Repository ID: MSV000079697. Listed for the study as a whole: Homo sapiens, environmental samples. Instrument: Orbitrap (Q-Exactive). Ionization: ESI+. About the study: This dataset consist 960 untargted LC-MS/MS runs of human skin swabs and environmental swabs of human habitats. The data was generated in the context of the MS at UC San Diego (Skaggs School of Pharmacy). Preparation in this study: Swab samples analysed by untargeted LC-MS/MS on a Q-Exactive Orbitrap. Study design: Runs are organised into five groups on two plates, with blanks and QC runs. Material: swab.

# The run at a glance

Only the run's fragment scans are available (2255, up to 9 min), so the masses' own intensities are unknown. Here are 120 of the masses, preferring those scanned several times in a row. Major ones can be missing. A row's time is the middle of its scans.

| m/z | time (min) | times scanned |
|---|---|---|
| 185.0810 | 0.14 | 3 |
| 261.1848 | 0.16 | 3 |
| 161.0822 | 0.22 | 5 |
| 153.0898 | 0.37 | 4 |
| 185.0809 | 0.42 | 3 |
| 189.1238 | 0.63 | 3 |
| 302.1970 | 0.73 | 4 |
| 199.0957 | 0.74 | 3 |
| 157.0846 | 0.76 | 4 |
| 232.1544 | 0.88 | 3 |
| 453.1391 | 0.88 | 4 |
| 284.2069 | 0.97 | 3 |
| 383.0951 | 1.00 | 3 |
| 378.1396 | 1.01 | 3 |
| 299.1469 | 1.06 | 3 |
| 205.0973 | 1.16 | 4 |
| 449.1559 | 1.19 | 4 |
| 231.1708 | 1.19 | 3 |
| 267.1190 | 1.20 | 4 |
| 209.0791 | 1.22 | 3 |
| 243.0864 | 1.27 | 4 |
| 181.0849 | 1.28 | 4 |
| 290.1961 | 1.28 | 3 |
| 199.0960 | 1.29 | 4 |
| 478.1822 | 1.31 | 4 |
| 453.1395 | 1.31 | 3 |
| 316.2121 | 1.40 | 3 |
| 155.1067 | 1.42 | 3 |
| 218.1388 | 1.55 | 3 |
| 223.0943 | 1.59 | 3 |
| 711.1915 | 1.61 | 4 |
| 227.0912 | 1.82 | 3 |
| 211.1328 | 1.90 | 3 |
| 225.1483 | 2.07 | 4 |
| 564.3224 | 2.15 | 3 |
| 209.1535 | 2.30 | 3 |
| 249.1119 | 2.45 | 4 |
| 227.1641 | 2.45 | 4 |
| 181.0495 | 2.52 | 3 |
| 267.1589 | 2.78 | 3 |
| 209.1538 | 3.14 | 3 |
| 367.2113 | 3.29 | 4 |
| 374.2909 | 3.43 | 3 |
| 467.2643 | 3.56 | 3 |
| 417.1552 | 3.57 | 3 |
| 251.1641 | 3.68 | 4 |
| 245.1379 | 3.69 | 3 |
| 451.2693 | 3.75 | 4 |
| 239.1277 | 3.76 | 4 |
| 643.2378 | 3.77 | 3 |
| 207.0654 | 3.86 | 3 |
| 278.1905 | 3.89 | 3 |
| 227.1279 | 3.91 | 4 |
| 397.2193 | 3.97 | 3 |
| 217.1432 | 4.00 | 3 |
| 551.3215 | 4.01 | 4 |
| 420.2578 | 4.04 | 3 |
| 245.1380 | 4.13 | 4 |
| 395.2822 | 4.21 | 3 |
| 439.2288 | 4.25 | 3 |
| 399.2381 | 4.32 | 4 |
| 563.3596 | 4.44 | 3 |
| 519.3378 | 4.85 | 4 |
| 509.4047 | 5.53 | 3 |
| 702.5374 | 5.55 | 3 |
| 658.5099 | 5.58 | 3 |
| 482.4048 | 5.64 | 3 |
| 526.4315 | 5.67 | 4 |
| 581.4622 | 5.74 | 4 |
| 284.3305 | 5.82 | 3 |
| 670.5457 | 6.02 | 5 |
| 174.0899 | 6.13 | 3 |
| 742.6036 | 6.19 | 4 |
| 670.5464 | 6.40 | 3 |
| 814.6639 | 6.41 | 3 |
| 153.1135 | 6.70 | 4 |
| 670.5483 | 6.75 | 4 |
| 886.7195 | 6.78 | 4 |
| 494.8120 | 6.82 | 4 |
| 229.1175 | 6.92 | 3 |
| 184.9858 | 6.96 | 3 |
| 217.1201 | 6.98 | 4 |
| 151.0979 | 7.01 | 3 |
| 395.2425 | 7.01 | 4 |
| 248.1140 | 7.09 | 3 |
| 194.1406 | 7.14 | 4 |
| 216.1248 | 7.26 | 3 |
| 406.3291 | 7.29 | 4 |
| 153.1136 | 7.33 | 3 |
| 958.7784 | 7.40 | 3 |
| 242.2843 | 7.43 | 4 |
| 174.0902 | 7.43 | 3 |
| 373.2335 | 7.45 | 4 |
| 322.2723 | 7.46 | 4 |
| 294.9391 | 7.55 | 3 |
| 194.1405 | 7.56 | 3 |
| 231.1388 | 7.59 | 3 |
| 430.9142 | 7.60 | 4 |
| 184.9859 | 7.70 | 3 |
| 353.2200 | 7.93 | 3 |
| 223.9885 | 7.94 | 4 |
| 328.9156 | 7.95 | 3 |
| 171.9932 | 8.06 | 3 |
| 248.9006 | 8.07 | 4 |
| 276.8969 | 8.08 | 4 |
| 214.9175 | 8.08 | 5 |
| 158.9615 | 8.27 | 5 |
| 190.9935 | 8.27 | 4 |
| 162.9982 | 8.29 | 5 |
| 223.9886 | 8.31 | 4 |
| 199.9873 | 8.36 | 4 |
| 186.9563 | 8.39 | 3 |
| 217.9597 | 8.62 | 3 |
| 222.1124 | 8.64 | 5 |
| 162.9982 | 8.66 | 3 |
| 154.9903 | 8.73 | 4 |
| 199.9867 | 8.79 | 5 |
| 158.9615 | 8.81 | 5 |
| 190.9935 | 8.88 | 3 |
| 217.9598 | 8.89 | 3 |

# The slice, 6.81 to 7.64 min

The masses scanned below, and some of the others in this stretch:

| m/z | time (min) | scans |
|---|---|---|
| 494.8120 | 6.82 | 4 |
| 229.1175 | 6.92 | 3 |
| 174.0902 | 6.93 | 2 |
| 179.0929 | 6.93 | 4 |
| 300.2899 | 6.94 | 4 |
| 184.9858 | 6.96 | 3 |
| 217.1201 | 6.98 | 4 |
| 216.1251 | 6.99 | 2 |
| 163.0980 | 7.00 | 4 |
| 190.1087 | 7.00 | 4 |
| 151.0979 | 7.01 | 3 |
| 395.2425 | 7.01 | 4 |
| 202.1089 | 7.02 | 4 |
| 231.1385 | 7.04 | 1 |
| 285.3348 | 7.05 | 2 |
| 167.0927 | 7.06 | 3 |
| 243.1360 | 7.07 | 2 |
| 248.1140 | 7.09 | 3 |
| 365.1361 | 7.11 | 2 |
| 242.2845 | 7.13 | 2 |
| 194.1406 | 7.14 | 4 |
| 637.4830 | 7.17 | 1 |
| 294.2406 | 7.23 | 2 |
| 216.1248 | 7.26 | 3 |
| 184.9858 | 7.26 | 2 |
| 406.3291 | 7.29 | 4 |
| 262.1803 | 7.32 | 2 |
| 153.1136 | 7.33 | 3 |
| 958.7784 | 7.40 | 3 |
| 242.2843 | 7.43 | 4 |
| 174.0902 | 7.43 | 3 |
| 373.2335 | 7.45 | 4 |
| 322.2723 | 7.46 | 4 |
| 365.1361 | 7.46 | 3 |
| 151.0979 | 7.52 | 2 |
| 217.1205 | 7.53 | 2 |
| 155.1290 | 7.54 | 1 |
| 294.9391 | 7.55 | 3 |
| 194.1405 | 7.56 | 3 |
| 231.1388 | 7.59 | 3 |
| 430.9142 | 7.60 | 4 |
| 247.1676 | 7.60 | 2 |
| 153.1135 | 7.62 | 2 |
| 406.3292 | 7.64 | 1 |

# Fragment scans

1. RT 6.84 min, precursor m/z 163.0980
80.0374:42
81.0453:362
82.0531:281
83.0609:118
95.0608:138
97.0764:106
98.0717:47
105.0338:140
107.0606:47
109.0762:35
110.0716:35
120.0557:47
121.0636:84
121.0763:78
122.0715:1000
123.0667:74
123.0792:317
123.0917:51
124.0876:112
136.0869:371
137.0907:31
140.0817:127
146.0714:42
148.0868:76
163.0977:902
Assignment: Composition C8H11N4+; not identified further.

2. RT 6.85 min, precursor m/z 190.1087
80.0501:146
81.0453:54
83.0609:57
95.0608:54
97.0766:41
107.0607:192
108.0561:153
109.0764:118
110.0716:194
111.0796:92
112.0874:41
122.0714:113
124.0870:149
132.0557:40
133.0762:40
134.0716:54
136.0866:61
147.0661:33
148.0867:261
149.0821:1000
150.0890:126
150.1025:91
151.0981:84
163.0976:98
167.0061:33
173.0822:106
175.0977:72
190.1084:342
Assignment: Composition C9H12N5+; not identified further.

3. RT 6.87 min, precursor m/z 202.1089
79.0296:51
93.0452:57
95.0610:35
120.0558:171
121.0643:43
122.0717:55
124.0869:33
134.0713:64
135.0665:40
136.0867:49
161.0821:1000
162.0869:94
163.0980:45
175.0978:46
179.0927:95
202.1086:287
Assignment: Composition C10H12N5+; not identified further.

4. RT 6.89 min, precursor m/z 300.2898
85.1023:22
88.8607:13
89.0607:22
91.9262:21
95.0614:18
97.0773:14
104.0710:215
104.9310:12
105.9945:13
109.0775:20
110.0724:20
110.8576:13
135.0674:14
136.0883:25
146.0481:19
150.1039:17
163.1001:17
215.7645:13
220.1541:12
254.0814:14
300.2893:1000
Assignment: Fragments: 104.0710 C4H10NO2+, 85.1023 C6H13+. Composition C18H38NO2+; not identified further.

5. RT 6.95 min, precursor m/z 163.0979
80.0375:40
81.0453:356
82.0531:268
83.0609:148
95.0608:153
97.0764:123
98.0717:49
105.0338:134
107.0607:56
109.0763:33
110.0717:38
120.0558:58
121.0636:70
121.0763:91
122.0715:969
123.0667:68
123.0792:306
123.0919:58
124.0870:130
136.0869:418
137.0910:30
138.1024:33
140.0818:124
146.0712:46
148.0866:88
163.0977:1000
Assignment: Composition C8H11N4+; not identified further.

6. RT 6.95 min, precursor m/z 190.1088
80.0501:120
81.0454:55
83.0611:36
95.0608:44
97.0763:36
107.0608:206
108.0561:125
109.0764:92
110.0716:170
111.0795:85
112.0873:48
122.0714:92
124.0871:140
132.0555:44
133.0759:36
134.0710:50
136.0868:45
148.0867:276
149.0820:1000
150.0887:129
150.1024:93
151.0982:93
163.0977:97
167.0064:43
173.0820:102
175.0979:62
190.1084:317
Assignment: Composition C9H12N5+; not identified further.

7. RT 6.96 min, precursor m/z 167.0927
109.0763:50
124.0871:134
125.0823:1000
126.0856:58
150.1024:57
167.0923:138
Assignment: Assigned product ions: 125.0823 C5H9N4+, 124.0871 C6H10N3+, 109.0763 C6H9N2+. Composition C7H11N4O+; not identified further. Class: Organonitrogen compounds.

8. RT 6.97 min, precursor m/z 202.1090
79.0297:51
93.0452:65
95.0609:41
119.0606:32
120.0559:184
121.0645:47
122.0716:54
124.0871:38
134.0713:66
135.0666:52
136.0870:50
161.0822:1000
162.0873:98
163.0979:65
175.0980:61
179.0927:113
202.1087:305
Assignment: Composition C10H12N5+; not identified further.

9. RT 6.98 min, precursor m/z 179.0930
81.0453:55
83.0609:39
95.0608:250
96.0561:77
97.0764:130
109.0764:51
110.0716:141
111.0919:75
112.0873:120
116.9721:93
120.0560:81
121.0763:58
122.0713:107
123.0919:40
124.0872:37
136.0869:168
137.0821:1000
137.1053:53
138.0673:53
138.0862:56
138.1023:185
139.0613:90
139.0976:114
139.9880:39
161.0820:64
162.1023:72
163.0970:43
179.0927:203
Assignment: Composition C8H11N4O+; not identified further.

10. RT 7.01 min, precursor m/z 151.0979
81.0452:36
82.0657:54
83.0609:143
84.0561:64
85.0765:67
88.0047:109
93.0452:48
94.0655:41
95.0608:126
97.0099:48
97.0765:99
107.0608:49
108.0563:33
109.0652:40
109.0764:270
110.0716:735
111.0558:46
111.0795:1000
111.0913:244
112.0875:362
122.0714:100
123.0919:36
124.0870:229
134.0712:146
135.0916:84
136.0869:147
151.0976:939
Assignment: Composition C7H11N4+; not identified further. Possibly formed in the source.

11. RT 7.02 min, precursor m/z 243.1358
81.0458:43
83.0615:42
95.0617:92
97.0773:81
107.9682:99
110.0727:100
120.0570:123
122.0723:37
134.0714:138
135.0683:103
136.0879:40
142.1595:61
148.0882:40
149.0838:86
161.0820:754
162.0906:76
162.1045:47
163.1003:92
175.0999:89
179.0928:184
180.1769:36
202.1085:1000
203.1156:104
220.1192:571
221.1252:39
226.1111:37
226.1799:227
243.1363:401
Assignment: Composition C12H15N6+; not identified further. Another ion of the same compound would help confirm this.

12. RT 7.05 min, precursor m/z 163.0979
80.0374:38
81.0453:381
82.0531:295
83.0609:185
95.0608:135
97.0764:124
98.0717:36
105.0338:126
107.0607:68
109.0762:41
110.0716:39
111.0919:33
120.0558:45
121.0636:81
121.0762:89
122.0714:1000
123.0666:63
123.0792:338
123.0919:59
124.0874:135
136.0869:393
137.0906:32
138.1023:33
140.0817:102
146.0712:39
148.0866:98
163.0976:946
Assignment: Peaks explained: 136.0869 C7H10N3+, 124.0874 C6H10N3+, 122.0714 C6H8N3+, 95.0608 C5H7N2+, 83.0609 C4H7N2+, 81.0453 C4H5N2+. Composition C8H11N4+; not identified further.

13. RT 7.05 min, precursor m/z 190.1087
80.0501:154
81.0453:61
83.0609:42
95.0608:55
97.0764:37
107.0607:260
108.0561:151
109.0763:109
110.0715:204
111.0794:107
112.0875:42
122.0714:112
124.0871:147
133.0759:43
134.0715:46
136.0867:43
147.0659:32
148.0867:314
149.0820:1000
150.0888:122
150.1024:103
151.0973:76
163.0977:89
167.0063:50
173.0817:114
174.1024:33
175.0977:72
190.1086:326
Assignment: Composition C9H12N5+; not identified further.

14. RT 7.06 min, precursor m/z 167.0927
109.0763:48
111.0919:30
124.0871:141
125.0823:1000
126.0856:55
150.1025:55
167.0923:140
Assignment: Ion C7H11N4O+, likely [M+H]+ of C7H10N4O; structure open. Class: Organonitrogen compounds.
Structure candidates for C7H10N4O [M+H]+, most likely first: CC(=O)Nc1nc(C)nc(C)n1 (in silico) (6%) | CC(=O)Nc1nnc(C)c(C)n1 (in silico) (5%) | N-[6-(methylamino)pyrimidin-4-yl]acetamide, CNc1cc(NC(C)=O)ncn1 (4%) | not listed (85%)

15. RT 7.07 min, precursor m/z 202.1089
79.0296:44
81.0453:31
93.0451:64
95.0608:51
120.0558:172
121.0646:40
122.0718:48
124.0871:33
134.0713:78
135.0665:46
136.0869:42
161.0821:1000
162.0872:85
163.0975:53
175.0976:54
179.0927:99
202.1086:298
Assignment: Composition C10H12N5+; not identified further.

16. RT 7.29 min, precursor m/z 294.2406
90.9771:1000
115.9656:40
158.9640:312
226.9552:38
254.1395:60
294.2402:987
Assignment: Tentative composition C16H33NNaO2+. Another ion of the same compound would help confirm this. Some main peaks are unassigned, so the spectrum may be mixed.

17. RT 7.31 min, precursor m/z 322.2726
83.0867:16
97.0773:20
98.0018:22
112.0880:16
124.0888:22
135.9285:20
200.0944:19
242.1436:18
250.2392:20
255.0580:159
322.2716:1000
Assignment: Tentative composition C18H37NNaO2+. Another ion of the same compound would help confirm this.

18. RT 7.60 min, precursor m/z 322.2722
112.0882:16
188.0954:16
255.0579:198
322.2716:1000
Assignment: Composition C18H37NNaO2+; not identified further. Another ion of the same compound would help confirm this.

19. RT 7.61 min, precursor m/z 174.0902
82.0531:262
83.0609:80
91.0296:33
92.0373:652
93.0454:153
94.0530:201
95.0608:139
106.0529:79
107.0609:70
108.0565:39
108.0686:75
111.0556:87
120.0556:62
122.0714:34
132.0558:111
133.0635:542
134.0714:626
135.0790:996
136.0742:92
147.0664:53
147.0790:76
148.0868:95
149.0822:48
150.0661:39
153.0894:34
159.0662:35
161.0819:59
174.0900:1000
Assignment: Small ions: 147.0664 C7H7N4+, 134.0714 C7H8N3+, 132.0558 C7H6N3+, 120.0556 C6H6N3+, 107.0609 C6H7N2+.

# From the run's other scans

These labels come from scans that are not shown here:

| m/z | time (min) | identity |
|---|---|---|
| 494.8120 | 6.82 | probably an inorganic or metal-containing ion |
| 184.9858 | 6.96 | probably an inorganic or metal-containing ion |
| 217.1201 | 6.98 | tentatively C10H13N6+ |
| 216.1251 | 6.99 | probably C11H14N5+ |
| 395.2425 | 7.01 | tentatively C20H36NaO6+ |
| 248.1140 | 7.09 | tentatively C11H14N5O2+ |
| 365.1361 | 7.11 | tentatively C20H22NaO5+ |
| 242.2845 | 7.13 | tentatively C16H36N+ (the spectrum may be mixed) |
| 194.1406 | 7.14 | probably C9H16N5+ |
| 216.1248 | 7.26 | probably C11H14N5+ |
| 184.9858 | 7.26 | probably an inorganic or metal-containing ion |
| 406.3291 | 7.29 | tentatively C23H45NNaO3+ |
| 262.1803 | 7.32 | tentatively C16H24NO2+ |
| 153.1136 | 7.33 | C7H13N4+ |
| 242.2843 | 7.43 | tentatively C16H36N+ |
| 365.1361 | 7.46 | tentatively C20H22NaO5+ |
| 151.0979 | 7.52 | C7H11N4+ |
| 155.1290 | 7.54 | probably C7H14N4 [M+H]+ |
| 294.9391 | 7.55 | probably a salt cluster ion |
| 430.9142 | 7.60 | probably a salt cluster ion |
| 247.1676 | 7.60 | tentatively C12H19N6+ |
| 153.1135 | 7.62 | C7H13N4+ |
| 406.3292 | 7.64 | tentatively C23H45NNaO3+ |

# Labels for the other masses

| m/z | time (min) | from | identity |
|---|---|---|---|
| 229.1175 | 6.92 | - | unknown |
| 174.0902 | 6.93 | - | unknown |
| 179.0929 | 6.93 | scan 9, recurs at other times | C8H11N4O+ (perhaps background, or a peak's tail) |
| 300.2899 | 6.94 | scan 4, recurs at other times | C18H38NO2+ (perhaps background, or a peak's tail) |
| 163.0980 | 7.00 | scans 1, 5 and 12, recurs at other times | C8H11N4+ (perhaps background, or a peak's tail) |
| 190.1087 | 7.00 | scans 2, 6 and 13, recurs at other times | C9H12N5+ (perhaps background, or a peak's tail) |
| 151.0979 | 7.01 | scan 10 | C7H11N4+ |
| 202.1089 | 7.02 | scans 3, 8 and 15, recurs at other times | C10H12N5+ (perhaps background, or a peak's tail) |
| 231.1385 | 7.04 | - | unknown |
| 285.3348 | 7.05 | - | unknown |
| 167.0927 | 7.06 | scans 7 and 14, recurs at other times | probably C7H10N4O [M+H]+ (perhaps background, or a peak's tail) |
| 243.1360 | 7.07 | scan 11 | probably C12H15N6+ |
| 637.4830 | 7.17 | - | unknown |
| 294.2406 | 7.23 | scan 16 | tentatively C16H33NNaO2+ (the spectrum may be mixed) |
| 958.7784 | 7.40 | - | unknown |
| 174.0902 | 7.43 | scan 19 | unknown |
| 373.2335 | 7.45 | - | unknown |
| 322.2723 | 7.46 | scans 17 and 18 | tentatively C18H37NNaO2+ |
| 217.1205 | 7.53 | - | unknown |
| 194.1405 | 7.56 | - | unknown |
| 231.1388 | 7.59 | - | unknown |